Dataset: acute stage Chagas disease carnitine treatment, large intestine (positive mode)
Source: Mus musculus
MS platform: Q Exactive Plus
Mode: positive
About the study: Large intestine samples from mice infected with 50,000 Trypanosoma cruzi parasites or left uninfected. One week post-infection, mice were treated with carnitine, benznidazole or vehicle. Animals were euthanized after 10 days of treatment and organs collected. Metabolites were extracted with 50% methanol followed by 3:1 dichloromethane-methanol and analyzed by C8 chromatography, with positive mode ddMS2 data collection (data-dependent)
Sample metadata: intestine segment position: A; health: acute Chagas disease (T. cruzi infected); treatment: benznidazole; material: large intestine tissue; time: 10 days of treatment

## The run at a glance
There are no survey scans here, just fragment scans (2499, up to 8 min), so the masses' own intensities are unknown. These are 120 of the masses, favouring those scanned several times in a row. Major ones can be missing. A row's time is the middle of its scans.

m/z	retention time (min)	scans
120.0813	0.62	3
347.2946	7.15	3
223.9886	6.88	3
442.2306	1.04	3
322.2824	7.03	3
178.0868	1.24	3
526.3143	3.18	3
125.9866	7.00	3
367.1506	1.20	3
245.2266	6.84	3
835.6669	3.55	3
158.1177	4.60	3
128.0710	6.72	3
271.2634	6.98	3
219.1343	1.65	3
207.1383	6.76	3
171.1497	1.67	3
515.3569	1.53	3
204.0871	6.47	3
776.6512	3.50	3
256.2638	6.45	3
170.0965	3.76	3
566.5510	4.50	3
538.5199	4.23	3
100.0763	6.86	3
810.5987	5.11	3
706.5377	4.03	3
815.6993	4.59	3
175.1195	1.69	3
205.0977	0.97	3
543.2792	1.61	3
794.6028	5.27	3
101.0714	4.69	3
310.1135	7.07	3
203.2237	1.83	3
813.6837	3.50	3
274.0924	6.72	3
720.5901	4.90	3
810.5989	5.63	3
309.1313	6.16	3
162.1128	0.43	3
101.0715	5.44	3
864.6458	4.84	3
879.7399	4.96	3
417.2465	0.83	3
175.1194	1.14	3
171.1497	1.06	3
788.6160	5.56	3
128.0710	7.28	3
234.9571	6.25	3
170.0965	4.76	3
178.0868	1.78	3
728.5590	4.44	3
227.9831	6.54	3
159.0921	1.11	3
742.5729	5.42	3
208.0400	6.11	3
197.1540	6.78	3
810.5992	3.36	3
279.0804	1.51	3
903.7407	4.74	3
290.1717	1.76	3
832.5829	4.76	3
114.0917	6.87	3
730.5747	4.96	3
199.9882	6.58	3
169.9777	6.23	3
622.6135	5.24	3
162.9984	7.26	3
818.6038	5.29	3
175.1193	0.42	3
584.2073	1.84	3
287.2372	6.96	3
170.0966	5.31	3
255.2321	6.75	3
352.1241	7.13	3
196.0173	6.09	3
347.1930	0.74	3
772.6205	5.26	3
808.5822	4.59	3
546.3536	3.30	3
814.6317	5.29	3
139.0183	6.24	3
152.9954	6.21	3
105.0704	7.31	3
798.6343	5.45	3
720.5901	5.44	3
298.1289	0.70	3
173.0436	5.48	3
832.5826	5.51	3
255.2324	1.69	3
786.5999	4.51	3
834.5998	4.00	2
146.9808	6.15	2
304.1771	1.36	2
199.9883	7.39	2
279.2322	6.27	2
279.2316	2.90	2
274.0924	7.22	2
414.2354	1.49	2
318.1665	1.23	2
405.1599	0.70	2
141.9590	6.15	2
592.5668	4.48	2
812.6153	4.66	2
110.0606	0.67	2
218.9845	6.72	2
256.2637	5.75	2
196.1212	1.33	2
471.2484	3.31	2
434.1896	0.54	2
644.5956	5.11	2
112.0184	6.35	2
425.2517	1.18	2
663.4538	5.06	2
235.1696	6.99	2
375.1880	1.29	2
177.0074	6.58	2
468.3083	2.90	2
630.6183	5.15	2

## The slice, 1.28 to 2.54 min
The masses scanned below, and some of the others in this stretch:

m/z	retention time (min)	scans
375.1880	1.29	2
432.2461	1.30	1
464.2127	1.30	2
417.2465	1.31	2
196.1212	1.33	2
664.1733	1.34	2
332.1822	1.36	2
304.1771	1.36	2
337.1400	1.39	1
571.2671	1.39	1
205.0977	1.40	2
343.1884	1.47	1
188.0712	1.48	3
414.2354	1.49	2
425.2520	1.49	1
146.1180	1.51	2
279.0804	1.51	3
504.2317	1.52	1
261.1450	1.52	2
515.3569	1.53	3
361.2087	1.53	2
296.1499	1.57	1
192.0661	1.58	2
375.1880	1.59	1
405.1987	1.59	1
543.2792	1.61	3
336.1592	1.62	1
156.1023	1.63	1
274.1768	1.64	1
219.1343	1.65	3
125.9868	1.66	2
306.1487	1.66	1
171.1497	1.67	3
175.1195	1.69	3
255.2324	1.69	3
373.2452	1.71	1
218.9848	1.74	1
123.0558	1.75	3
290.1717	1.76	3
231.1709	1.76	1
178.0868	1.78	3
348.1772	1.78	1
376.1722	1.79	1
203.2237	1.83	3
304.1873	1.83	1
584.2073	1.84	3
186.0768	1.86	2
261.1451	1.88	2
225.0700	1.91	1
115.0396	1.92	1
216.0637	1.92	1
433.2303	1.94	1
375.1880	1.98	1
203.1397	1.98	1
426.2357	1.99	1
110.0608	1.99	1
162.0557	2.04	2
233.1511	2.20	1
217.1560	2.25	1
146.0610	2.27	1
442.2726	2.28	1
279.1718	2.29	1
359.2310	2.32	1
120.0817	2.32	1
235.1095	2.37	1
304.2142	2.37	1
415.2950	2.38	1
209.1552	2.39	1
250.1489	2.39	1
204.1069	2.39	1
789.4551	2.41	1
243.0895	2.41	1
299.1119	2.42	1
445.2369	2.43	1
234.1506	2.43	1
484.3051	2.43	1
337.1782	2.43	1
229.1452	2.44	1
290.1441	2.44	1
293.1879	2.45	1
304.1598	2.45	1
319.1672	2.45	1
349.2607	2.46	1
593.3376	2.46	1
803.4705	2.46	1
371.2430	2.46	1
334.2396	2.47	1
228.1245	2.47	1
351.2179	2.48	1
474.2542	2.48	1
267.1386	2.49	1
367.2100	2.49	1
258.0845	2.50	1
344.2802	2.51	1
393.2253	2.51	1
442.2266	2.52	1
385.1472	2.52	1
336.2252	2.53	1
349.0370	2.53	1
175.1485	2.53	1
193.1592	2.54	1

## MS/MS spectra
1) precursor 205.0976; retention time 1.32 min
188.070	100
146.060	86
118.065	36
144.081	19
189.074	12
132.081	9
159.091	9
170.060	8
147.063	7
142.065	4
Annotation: C11H12N2O2, seen as [M+H]+. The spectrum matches Tryptophan, NC(Cc1c[nH]c2ccccc12)C(=O)O (MSI level 2).
Peaks: 188.070 C11H10NO2+ loss of NH3; 170.060 C11H8NO+ loss of H2O + NH3; 159.091 C10H11N2+ tryptophan immonium; 146.060 C9H8NO+ loss of C2H5NO; 144.081 C10H10N+ loss of CH3NO2; 142.065 C10H8N+ loss of CH5NO2; 132.081 C9H10N+ loss of C2H3NO2; 118.065 C8H8N+ loss of C3H5NO2

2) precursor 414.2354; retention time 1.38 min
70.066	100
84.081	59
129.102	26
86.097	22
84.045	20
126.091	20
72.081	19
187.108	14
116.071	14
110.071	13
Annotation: C18H32N5O6+; most likely C18H31N5O6 as [M+H]+. No structure assigned. Confidence 0.91.
Peaks: 187.108 C8H15N2O3+; 129.102 C6H13N2O+; 126.091 C7H12NO+; 116.071 C5H10NO2+; 110.071 C5H8N3+; 86.097 C5H12N+; 84.081 C5H10N+; 84.045 C4H6NO+; 72.081 C4H10N+; 70.066 C4H8N+

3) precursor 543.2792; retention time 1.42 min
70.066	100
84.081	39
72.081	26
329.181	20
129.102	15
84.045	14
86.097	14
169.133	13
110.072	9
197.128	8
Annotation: C23H39N6O9+; most likely C23H38N6O9 as [M+H]+. No structure assigned. Confidence 0.96. Class: Polypeptides.
Structure candidates for C23H38N6O9 [M+H]+, most likely first: 0.15 CC(C)C(N)C(=O)NC(CC(=O)O)C(=O)N1CCCC1C(=O)NC(C(=O)NC(CC(N)=O)C(=O)O)C(C)C (in silico); 0.85 none of these
Peaks: 197.128 C10H17N2O2+; 169.133 C9H17N2O+; 129.102 C6H13N2O+; 110.072 C5H8N3+; 86.097 C5H12N+; 84.081 C5H10N+; 84.045 C4H6NO+; 72.081 C4H10N+; 70.066 C4H8N+

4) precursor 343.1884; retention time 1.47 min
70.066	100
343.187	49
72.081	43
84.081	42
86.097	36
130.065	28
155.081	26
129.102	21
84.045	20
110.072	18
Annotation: Fragments with one fitting formula: 130.065 C9H8N+, 110.072 C5H8N3+, 86.097 C5H12N+, 84.081 C5H10N+, 84.045 C4H6NO+, 72.081 C4H10N+, 70.066 C4H8N+. Formula candidates: C17H23N6O2+ 0.12.

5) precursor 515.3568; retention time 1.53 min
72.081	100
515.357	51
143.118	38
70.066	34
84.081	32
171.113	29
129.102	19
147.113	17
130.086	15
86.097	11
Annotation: C24H47N6O6+; most likely C24H46N6O6 as [M+H]+. No structure assigned. Confidence 1.00. Class: Polypeptides.
Structure candidates for C24H46N6O6 [M+H]+, most likely first: 0.18 CC(N)C(=O)NC(C(=O)NC(C(=O)NC(C(=O)NC(CCCCN)C(=O)O)C(C)C)C(C)C)C(C)C (in silico); 0.82 none of these
Peaks: 515.357 precursor; 171.113 C8H15N2O2+; 147.113 C6H15N2O2+; 143.118 C7H15N2O+; 130.086 C6H12NO2+; 129.102 C6H13N2O+; 86.097 C5H12N+; 84.081 C5H10N+; 72.081 C4H10N+; 70.066 C4H8N+

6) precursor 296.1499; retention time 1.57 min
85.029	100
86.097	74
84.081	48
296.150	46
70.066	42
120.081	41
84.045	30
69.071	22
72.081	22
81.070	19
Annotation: Best ion formula, uncertain: C15H22NO5+. Confidence 0.54.
Peaks: 296.150 precursor; 120.081 C8H10N+ loss of C7H12O5; 86.097 C5H12N+; 85.029 C4H5O2+; 84.081 C5H10N+; 84.045 C4H6NO+; 81.070 C6H9+; 72.081 C4H10N+; 70.066 C4H8N+; 69.071 C5H9+

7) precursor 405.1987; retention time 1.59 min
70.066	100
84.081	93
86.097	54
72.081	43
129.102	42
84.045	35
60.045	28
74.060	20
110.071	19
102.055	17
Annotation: C16H29N4O8+; most likely C16H28N4O8 as [M+H]+. No structure assigned. Confidence 0.88.
Peaks: 129.102 C6H13N2O+; 110.071 C5H8N3+; 102.055 C4H8NO2+; 86.097 C5H12N+; 84.081 C5H10N+; 84.045 C4H6NO+; 74.060 C3H8NO+; 72.081 C4H10N+; 70.066 C4H8N+; 60.045 C2H6NO+

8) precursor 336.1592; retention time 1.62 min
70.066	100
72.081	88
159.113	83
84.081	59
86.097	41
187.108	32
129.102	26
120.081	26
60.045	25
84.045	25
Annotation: Best ion formula, uncertain: C13H26N3O5S+. Confidence 0.65.
Peaks: 187.108 C8H15N2O3+ loss of C5H11NO2S; 159.113 C7H15N2O2+ loss of C6H11NO3S; 129.102 C6H13N2O+; 120.081 C8H10N+; 86.097 C5H12N+; 84.081 C5H10N+; 84.045 C4H6NO+; 72.081 C4H10N+; 70.066 C4H8N+; 60.045 C2H6NO+

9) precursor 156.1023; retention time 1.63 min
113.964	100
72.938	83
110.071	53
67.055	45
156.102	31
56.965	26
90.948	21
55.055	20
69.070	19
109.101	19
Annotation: Best ion formula, uncertain: C8H14NO2+. This ion alone may not settle the call.

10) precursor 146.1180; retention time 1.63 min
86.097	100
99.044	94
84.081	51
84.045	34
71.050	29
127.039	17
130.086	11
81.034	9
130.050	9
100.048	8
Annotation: Composition C7H16NO2+; not identified further. Confidence 0.92.
Peaks: 130.086 C6H12NO2+ loss of CH4; 86.097 C5H12N+ loss of C2H4O2; 84.081 C5H10N+ loss of C2H6O2; 84.045 C4H6NO+; 71.050 C4H7O+ loss of C3H9NO

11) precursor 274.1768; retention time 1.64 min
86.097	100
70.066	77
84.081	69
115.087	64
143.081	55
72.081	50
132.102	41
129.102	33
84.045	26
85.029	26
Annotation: C12H24N3O4+; most likely C12H23N3O4 as [M+H]+. No structure assigned. Confidence 0.95.
Structure candidates for C12H23N3O4 [M+H]+, most likely first: 0.12 Ala-Ala-Ile, CCC(C)C(NC(=O)C(C)NC(=O)C(C)N)C(=O)O; 0.12 Gly-Val-Val, CC(C)C(NC(=O)C(NC(=O)CN)C(C)C)C(=O)O; 0.76 none of these
Peaks: 143.081 C6H11N2O2+ loss of C6H13NO2; 132.102 C6H14NO2+ loss of C6H10N2O2; 129.102 C6H13N2O+ loss of C6H11NO3; 115.087 C5H11N2O+ loss of C7H13NO3; 86.097 C5H12N+ loss of C7H12N2O4; 85.029 C4H5O2+ loss of C8H19N3O2; 84.081 C5H10N+ loss of C7H14N2O4; 84.045 C4H6NO+ loss of C8H18N2O3; 72.081 C4H10N+; 70.066 C4H8N+

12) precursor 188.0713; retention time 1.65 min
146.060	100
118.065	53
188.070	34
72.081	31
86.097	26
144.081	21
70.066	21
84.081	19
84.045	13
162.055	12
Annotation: This mass peaks at the same time as that of scan 1, and together they fit one molecule, C11H12N2O2, as [M+H]+ there and [M+H-NH3]+ here. The ion is then C11H10NO2+.
Peaks: 188.070 precursor; 162.055 C9H8NO2+ loss of C2H2; 146.060 C9H8NO+ loss of C2H2O; 144.081 C10H10N+ loss of CO2; 118.065 C8H8N+ loss of C3H2O2; 84.045 C4H6NO+ loss of C7H4O

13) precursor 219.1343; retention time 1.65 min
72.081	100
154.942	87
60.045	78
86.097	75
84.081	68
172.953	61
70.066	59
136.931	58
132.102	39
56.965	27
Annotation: C9H19N2O4+; most likely C9H18N2O4 as [M+H]+. No structure assigned. Confidence 0.96. Class: Carboxylic acids and derivatives.
Peaks: 132.102 C6H14NO2+ loss of C3H5NO2; 86.097 C5H12N+ loss of C4H7NO4; 84.081 C5H10N+ loss of C4H9NO4; 72.081 C4H10N+ loss of C5H9NO4; 70.066 C4H8N+ loss of C5H11NO4; 60.045 C2H6NO+ loss of C7H13NO3

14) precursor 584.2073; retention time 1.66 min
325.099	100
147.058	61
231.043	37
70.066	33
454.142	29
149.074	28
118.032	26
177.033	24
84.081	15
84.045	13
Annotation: C21H38N5O10S2+; most likely C21H37N5O10S2 as [M+H]+. No structure assigned. Confidence 0.95.
Structure candidates for C21H37N5O10S2 [M+H]+, most likely first: 0.23 CC(C)(CO)C(O)C(=O)NCCC(=O)NCCSSCC(NC(=O)CCC(N)C(=O)O)C(=O)NCC(=O)O (in silico); 0.77 none of these
Peaks: 149.074 C5H13N2OS+; 147.058 C5H11N2OS+; 118.032 C4H8NOS+; 84.081 C5H10N+; 84.045 C4H6NO+; 70.066 C4H8N+

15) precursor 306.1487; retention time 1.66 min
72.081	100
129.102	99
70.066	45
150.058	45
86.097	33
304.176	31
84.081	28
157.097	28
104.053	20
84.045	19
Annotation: C12H24N3O4S+; most likely C12H23N3O4S as [M+H]+. No structure assigned. Confidence 0.96.
Structure candidates for C12H23N3O4S [M+H]+, most likely first: 0.18 Gly-Val-Met, CSCCC(NC(=O)C(NC(=O)CN)C(C)C)C(=O)O; 0.82 none of these
Peaks: 157.097 C7H13N2O2+ loss of C5H11NO2S; 150.058 C5H12NO2S+ loss of C7H12N2O2; 129.102 C6H13N2O+ loss of C6H11NO3S; 104.053 C4H10NS+; 86.097 C5H12N+; 84.081 C5H10N+; 84.045 C4H6NO+; 72.081 C4H10N+; 70.066 C4H8N+

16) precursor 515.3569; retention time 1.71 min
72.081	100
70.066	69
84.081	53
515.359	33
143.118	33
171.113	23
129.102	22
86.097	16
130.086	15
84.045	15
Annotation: Composition C24H47N6O6+; not identified further. Confidence 1.00. Class: Polypeptides.
Peaks: 515.359 precursor; 171.113 C8H15N2O2+; 143.118 C7H15N2O+; 130.086 C6H12NO2+; 129.102 C6H13N2O+; 86.097 C5H12N+; 84.081 C5H10N+; 84.045 C4H6NO+; 72.081 C4H10N+; 70.066 C4H8N+

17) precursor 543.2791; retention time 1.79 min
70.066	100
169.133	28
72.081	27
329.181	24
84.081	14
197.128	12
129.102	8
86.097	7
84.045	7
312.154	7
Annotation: C23H39N6O9+; most likely C23H38N6O9 as [M+H]+. No structure assigned. Confidence 0.98. Class: Polypeptides.
Structure candidates for C23H38N6O9 [M+H]+, most likely first: 0.15 CC(C)C(N)C(=O)NC(CC(=O)O)C(=O)N1CCCC1C(=O)NC(C(=O)NC(CC(N)=O)C(=O)O)C(C)C (in silico); 0.85 none of these
Peaks: 197.128 C10H17N2O2+; 169.133 C9H17N2O+; 129.102 C6H13N2O+; 86.097 C5H12N+; 84.081 C5H10N+; 84.045 C4H6NO+; 72.081 C4H10N+; 70.066 C4H8N+

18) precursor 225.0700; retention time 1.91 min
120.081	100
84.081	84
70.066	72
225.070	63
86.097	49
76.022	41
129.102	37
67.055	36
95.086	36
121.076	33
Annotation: Fragments with one fitting formula: 121.076 C7H9N2+, 120.081 C8H10N+, 95.086 C7H11+, 84.081 C5H10N+, 70.066 C4H8N+, 67.055 C5H7+. Formula candidates: C10H13N2O2S+ 0.40.

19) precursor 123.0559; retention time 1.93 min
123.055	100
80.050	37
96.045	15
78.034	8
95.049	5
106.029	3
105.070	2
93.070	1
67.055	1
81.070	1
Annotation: C6H6N2O, seen as [M+H]+. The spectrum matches Nicotinamide, NC(=O)c1cccnc1 (MSI level 2). The isomer Isonicotinamide (NC(=O)c1ccncc1) fits about as well.
Peaks: 123.055 precursor; 106.029 C6H4NO+ loss of NH3; 96.045 C5H6NO+ loss of HCN; 80.050 C5H6N+ loss of HNCO; 78.034 C5H4N+ loss of CH3NO

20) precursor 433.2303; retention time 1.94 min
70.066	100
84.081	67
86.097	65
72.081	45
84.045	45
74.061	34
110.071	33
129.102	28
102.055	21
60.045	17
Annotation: Best ion formula, uncertain: C18H33N4O8+. This scan alone may not settle the call. Confidence 0.72.
Peaks: 129.102 C6H13N2O+; 110.071 C5H8N3+; 102.055 C4H8NO2+; 86.097 C5H12N+; 84.081 C5H10N+; 84.045 C4H6NO+; 74.061 C3H8NO+; 72.081 C4H10N+; 70.066 C4H8N+; 60.045 C2H6NO+

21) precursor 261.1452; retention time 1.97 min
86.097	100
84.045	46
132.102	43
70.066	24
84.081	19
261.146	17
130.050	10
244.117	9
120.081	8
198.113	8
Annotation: Tentative: gamma-Glutamylleucine (C11H20N2O5, [M+H]+), CC(C)CC(NC(=O)CCC(N)C(=O)O)C(=O)O, or a close isomer.
Peaks: 261.146 precursor; 198.113 C10H16NO3+ loss of CH5NO2; 132.102 C6H14NO2+ loss of C5H7NO3; 130.050 C5H8NO3+ loss of C6H13NO2; 86.097 C5H12N+ loss of C6H9NO5; 84.045 C4H6NO+ loss of C7H15NO4

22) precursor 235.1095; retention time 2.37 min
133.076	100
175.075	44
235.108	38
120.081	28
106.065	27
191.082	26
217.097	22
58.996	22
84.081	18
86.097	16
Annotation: Composition C12H15N2O3+; not identified further. Confidence 0.91.
Peaks: 235.108 precursor; 217.097 C12H13N2O2+ loss of H2O; 191.082 C10H11N2O2+ loss of C2H4O; 175.075 C11H11O2+ loss of CH4N2O; 133.076 C8H9N2+ loss of C4H6O3; 120.081 C8H10N+ loss of C4H5NO3; 106.065 C7H8N+ loss of C5H7NO3; 84.081 C5H10N+ loss of C7H5NO3

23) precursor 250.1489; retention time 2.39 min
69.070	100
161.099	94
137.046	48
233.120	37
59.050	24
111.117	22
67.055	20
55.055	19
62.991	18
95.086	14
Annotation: C11H24NO3S+; most likely C11H23NO3S as [M+H]+. No structure assigned. Confidence 0.91. Class: Carboxylic acids and derivatives.
Structure candidates for C11H23NO3S [M+H]+, most likely first: 0.12 2-amino-3-(8-hydroxyoctylsulfanyl)propanoic acid, NC(CSCCCCCCCCO)C(=O)O; 0.05 CCCCCC(O)CCSCC(N)C(=O)O (in silico); 0.03 CCCCCCC(O)CSCC(N)C(=O)O (in silico); 0.80 none of these
Peaks: 233.120 C11H21O3S+ loss of NH3; 161.099 C8H17OS+ loss of C3H7NO2; 111.117 C8H15+ loss of C3H9NO3S; 95.086 C7H11+; 69.070 C5H9+ loss of C6H15NO3S; 67.055 C5H7+; 62.991 CH3OS+ loss of C10H21NO2; 59.050 C3H7O+ loss of C8H17NO2S; 55.055 C4H7+ loss of C7H17NO3S

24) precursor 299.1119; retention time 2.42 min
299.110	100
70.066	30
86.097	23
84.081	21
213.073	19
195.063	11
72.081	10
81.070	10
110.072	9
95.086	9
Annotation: Fragments with one fitting formula: 110.072 C5H8N3+, 95.086 C7H11+, 86.097 C5H12N+, 84.081 C5H10N+, 81.070 C6H9+, 72.081 C4H10N+, 70.066 C4H8N+. Formula candidates: C8H20N4O6P+ 0.09.

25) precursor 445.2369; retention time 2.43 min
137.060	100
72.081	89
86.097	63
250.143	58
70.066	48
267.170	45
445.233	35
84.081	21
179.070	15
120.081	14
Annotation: Fragments with one fitting formula: 120.081 C8H10N+, 86.097 C5H12N+, 84.081 C5H10N+, 72.081 C4H10N+, 70.066 C4H8N+. Formula candidates: C21H37N2O6S+ 0.49.

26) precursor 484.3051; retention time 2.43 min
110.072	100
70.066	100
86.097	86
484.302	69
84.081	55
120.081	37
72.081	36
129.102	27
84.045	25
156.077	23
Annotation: Fragments with one fitting formula: 156.077 C6H10N3O2+, 120.081 C8H10N+, 110.072 C5H8N3+, 86.097 C5H12N+, 84.081 C5H10N+, 84.045 C4H6NO+, 72.081 C4H10N+, 70.066 C4H8N+.

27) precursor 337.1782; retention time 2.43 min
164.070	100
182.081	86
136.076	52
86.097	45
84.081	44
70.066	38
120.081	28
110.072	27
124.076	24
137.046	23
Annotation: C17H25N2O5+; most likely C17H24N2O5 as [M+H]+. No structure assigned. Confidence 0.84.
Peaks: 182.081 C9H12NO3+ loss of C8H13NO2; 164.070 C9H10NO2+ loss of C8H15NO3; 136.076 C8H10NO+; 124.076 C7H10NO+; 120.081 C8H10N+; 86.097 C5H12N+; 84.081 C5H10N+; 70.066 C4H8N+

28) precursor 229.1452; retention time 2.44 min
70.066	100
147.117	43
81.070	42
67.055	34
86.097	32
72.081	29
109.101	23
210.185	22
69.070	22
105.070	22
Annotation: Formula candidates: C13H17N4+ 0.83. Top candidate: [M+H]+ of C13H16N4. Assuming C13H17N4+: assigned product ions: 147.117 C11H15+, 109.101 C8H13+, 105.070 C8H9+, 86.097 C5H12N+, 81.070 C6H9+, 72.081 C4H10N+, 70.066 C4H8N+, 69.070 C5H9+, 67.055 C5H7+.

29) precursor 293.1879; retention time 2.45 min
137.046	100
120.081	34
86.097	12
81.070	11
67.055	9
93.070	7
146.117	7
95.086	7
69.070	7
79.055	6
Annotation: Fragments with one fitting formula: 120.081 C8H10N+, 95.086 C7H11+, 93.070 C7H9+, 86.097 C5H12N+, 81.070 C6H9+, 79.055 C6H7+, 69.070 C5H9+, 67.055 C5H7+.

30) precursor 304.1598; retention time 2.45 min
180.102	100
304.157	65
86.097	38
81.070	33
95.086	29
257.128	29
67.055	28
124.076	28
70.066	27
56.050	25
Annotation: Fragments with one fitting formula: 95.086 C7H11+, 86.097 C5H12N+, 81.070 C6H9+, 70.066 C4H8N+, 67.055 C5H7+, 56.050 C3H6N+.

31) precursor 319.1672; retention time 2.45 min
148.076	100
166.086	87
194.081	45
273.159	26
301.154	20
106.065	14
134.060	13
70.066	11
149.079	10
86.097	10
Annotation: C17H23N2O4+; most likely C17H22N2O4 as [M+H]+. No structure assigned. Confidence 0.88.
Peaks: 301.154 C17H21N2O3+ loss of H2O; 273.159 C16H21N2O2+ loss of CH2O2; 194.081 C10H12NO3+ loss of C7H11NO; 166.086 C9H12NO2+ loss of C8H11NO2; 148.076 C9H10NO+ loss of C8H13NO3; 134.060 C8H8NO+ loss of C9H15NO3; 106.065 C7H8N+; 86.097 C5H12N+; 70.066 C4H8N+

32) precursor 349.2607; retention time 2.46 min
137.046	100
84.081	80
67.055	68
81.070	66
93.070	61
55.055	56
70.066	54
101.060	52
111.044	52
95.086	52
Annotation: Fragments with one fitting formula: 111.044 C6H7O2+, 101.060 C5H9O2+, 95.086 C7H11+, 93.070 C7H9+, 84.081 C5H10N+, 81.070 C6H9+, 70.066 C4H8N+, 67.055 C5H7+, 55.055 C4H7+.

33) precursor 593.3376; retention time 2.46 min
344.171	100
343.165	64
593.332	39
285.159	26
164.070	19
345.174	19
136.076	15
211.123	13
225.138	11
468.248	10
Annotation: C33H45N4O6+; most likely C33H44N4O6 as [M+H]+. No structure assigned. Confidence 0.81.
Structure candidates for C33H44N4O6 [M+H]+, most likely first: 0.12 CCC1=C(C)C(=O)NC1CC1=NC(=Cc2[nH]c(CC3NC(=O)C(CC)C3C)c(C)c2CCC(=O)O)C(CCC(=O)O)=C1C (in silico); 0.04 CCC=C(C)C(Cc1[nH]c(C=C2N=C(CC3NC(=O)C(C)=C3CC)C(C)=C2CCC(=O)O)c(CCC(=O)O)c1C)NC=O; 0.84 none of these
Peaks: 593.332 precursor; 344.171 C14H24N4O6+•; 343.165 C19H23N2O4+; 285.159 C17H21N2O2+; 225.138 C15H17N2+; 211.123 C14H15N2+; 164.070 C9H10NO2+; 136.076 C8H10NO+

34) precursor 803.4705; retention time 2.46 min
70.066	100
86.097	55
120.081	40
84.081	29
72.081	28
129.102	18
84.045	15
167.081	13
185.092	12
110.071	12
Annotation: Fragments with one fitting formula: 120.081 C8H10N+, 110.071 C5H8N3+, 86.097 C5H12N+, 84.081 C5H10N+, 84.045 C4H6NO+, 72.081 C4H10N+, 70.066 C4H8N+.

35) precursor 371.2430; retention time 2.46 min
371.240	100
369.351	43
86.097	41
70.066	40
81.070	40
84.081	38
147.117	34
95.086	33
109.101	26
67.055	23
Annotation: Fragments with one fitting formula: 147.117 C11H15+, 109.101 C8H13+, 95.086 C7H11+, 86.097 C5H12N+, 84.081 C5H10N+, 81.070 C6H9+, 70.066 C4H8N+, 67.055 C5H7+.

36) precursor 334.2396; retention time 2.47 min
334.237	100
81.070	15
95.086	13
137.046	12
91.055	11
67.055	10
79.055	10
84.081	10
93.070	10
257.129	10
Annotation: Best ion formula, uncertain: C20H32NO3+. Confidence 0.70.
Peaks: 334.237 precursor; 95.086 C7H11+; 93.070 C7H9+; 91.055 C7H7+; 84.081 C5H10N+; 81.070 C6H9+; 79.055 C6H7+; 67.055 C5H7+

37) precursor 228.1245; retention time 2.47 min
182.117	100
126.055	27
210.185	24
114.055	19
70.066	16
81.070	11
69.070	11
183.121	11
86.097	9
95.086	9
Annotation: C11H18NO4+; most likely C11H17NO4 as [M+H]+. No structure assigned. Confidence 0.91. Class: Carboxylic acids and derivatives.
Structure candidates for C11H17NO4 [M+H]+, most likely first: 0.20 CCC(C)C(C(=O)O)N1C(=O)CC(C)C1=O; 0.80 none of these
Peaks: 182.117 C10H16NO2+ loss of CH2O2; 126.055 C6H8NO2+ loss of C5H10O2; 114.055 C5H8NO2+ loss of C6H10O2; 95.086 C7H11+ loss of C4H7NO4; 86.097 C5H12N+ loss of C6H6O4; 81.070 C6H9+ loss of C5H9NO4; 70.066 C4H8N+ loss of C7H10O4; 69.070 C5H9+ loss of C6H9NO4

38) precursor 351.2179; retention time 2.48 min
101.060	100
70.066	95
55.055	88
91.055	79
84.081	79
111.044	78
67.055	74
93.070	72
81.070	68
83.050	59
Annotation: Fragments with one fitting formula: 111.044 C6H7O2+, 101.060 C5H9O2+, 93.070 C7H9+, 91.055 C7H7+, 84.081 C5H10N+, 83.050 C5H7O+, 81.070 C6H9+, 70.066 C4H8N+, 67.055 C5H7+, 55.055 C4H7+.

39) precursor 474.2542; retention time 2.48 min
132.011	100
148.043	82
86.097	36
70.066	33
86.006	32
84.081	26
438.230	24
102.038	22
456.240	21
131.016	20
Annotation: C23H40NO7S+; most likely C23H39NO7S as [M+H]+. No structure assigned. Confidence 0.72.
Peaks: 456.240 C23H38NO6S+ loss of H2O; 438.230 C23H36NO5S+ loss of 2 H2O; 148.043 C5H10NO2S+; 132.011 C4H6NO2S+; 131.016 C5H7O2S+; 102.038 C4H8NS+; 86.097 C5H12N+; 86.006 C3H4NS+; 84.081 C5H10N+; 70.066 C4H8N+

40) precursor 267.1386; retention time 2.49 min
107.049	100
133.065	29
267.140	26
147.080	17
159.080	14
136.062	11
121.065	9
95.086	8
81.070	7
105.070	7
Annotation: C18H19O2+; most likely C18H18O2 as [M+H]+. No structure assigned. Confidence 0.75.
Structure candidates for C18H18O2 [M+H]+, most likely first: 0.08 4b,5,6,10b,11,12-hexahydrochrysene-2,8-diol, Oc1ccc2c(c1)CCC1c3ccc(O)cc3CCC21; 0.05 Oc1ccc2c(c1)CCC1(C2)Cc2ccc(O)cc2C1; 0.04 Oc1ccc2c(c1)CC1(CC2)Cc2ccc(O)cc2C1; 0.83 none of these
Peaks: 267.140 precursor; 159.080 C11H11O+ loss of C7H8O; 147.080 C10H11O+ loss of C8H8O; 133.065 C9H9O+ loss of C9H10O; 121.065 C8H9O+ loss of C10H10O; 107.049 C7H7O+ loss of C11H12O; 105.070 C8H9+ loss of C10H10O2; 95.086 C7H11+ loss of C11H8O2; 81.070 C6H9+ loss of C12H10O2

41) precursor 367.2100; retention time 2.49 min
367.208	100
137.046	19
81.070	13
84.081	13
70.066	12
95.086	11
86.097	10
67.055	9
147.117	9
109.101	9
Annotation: Fragments with one fitting formula: 147.117 C11H15+, 109.101 C8H13+, 95.086 C7H11+, 86.097 C5H12N+, 84.081 C5H10N+, 81.070 C6H9+, 70.066 C4H8N+, 67.055 C5H7+.

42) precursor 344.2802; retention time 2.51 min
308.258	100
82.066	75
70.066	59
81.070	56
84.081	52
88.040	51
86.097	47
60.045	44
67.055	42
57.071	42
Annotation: Best ion formula, uncertain: C19H38NO4+. Confidence 0.78.
Peaks: 308.258 C19H34NO2+ loss of 2 H2O; 81.070 C6H9+; 67.055 C5H7+; 57.071 C4H9+

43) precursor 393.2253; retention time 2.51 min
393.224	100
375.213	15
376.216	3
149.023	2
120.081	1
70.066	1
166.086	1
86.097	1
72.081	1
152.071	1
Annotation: [M+Na]+ of C20H34O6; best candidate, uncertain: 6-keto-PGF1a, CCCCCC(O)C=CC1C(O)CC(O)C1CC(=O)CCCCC(=O)O. Confidence 0.70.
Structure candidates for C20H34O6 [M+Na]+, most likely first: 0.70 6-keto-PGF1a, CCCCCC(O)C=CC1C(O)CC(O)C1CC(=O)CCCCC(=O)O; 0.05 grayanotoxin III, CC1(O)CC23CC(O)C4(O)C(CC(O)C4(C)C)C(C)(O)C2CCC1C3O; 0.04 CC1(O)CC23CC1CCC2C(C)(O)C1CC(O)C(C)(C)C1(O)C(O)C3O; 0.03 Kalmanol, CC1(O)CC2(O)CC(O)C3(O)C(CC(O)C3(C)C)C(C)(O)C3CCC1C32; 0.18 none of these
Peaks: 393.224 precursor; 375.213 C20H32NaO5+ loss of H2O; 149.023 C8H5O3+

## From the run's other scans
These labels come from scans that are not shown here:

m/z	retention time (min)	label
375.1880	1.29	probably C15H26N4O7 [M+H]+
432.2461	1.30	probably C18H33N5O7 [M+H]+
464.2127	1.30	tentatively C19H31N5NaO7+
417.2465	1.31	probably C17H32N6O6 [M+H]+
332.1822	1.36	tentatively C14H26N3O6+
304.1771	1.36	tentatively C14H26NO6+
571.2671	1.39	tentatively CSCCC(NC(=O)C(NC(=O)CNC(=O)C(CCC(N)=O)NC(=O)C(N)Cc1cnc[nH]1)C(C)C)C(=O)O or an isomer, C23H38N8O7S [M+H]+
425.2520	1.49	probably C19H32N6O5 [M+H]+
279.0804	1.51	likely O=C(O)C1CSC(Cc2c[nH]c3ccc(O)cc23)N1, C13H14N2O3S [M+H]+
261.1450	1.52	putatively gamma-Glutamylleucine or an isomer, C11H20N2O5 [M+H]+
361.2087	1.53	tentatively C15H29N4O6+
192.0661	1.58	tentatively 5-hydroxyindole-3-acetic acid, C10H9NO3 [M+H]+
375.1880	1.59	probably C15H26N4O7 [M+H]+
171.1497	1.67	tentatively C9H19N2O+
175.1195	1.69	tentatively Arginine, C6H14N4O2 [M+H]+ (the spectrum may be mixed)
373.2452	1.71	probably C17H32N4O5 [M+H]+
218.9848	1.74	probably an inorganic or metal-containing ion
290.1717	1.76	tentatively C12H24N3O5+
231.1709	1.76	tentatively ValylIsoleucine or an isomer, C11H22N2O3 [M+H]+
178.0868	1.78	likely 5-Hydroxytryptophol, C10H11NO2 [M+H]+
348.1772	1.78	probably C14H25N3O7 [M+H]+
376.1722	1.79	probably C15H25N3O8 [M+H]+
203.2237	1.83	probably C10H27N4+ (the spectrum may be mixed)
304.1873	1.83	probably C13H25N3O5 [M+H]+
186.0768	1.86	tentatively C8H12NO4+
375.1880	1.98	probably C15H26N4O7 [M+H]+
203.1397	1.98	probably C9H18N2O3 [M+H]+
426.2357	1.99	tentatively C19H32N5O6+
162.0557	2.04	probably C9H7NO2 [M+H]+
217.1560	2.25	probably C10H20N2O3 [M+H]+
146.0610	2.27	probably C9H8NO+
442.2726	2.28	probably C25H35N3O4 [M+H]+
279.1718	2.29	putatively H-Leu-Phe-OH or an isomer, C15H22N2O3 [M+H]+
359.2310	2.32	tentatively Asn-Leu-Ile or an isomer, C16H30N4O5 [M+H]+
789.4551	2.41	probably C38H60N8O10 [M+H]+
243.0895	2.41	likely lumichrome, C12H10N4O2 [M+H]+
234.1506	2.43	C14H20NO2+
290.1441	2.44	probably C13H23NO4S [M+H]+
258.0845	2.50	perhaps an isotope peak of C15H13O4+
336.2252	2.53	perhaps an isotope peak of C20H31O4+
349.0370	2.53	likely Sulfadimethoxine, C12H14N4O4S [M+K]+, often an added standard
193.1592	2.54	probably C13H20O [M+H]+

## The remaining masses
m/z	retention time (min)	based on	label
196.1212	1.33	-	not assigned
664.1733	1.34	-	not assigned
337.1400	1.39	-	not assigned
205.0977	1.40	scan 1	putatively Tryptophan, C11H12N2O2 [M+H]+
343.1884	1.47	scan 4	not assigned
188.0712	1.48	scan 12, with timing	probably [M+H-NH3]+ of the molecule that gives 205.0977 (putatively Tryptophan)
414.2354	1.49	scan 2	probably C18H31N5O6 [M+H]+
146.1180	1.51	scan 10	C7H16NO2+
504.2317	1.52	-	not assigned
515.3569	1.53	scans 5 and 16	probably C24H46N6O6 [M+H]+
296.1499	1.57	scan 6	tentatively C15H22NO5+
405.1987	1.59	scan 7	probably C16H28N4O8 [M+H]+
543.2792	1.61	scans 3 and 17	probably C23H38N6O9 [M+H]+
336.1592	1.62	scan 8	tentatively C13H26N3O5S+
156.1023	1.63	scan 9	tentatively C8H14NO2+
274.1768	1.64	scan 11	probably C12H23N3O4 [M+H]+
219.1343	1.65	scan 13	probably C9H18N2O4 [M+H]+
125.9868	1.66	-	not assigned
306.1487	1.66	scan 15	probably C12H23N3O4S [M+H]+
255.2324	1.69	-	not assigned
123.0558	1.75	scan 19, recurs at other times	putatively Nicotinamide or an isomer, C6H6N2O [M+H]+ (perhaps background, or a peak's tail)
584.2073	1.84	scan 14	probably C21H37N5O10S2 [M+H]+
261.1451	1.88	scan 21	tentatively gamma-Glutamylleucine or an isomer, C11H20N2O5 [M+H]+
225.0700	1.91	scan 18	not assigned
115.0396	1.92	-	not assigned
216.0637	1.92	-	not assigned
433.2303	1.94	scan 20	tentatively C18H33N4O8+
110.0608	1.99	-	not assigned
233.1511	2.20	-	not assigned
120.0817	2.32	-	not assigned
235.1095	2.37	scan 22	C12H15N2O3+
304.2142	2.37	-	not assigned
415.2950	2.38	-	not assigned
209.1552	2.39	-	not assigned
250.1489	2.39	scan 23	probably C11H23NO3S [M+H]+
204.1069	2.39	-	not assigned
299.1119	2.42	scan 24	not assigned
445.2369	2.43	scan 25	not assigned
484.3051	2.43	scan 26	not assigned
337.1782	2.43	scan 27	probably C17H24N2O5 [M+H]+
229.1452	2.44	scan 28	not assigned
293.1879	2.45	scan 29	not assigned
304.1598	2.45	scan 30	not assigned
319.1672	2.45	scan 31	probably C17H22N2O4 [M+H]+
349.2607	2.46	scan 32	not assigned
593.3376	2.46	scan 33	probably C33H44N4O6 [M+H]+
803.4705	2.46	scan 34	not assigned
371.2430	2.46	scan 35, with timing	probably [M+H]+ of the molecule that gives 393.2253 (tentatively 6-keto-PGF1a)
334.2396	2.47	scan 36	tentatively C20H32NO3+
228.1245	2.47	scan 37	probably C11H17NO4 [M+H]+
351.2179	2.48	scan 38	not assigned
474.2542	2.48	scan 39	probably C23H39NO7S [M+H]+
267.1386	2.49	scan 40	probably C18H18O2 [M+H]+
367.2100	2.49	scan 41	not assigned
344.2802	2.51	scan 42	tentatively C19H38NO4+
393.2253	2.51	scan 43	tentatively 6-keto-PGF1a, C20H34O6 [M+Na]+
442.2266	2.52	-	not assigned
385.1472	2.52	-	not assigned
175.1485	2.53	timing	probably [M+H-H2O]+ of the molecule that gives 193.1592 (C13H20O)

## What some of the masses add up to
- At 1.40 min, 2 masses probably come from one molecule, putatively Tryptophan (C11H12N2O2): 205.0977 [M+H]+ and 188.0712 [M+H-NH3]+.
- At 2.51 min, 2 masses probably come from one molecule, tentatively 6-keto-PGF1a (C20H34O6): 393.2253 [M+Na]+ and 371.2430 [M+H]+.
- At 2.54 min, 2 masses probably come from one molecule, C13H20O: 193.1592 [M+H]+ and 175.1485 [M+H-H2O]+.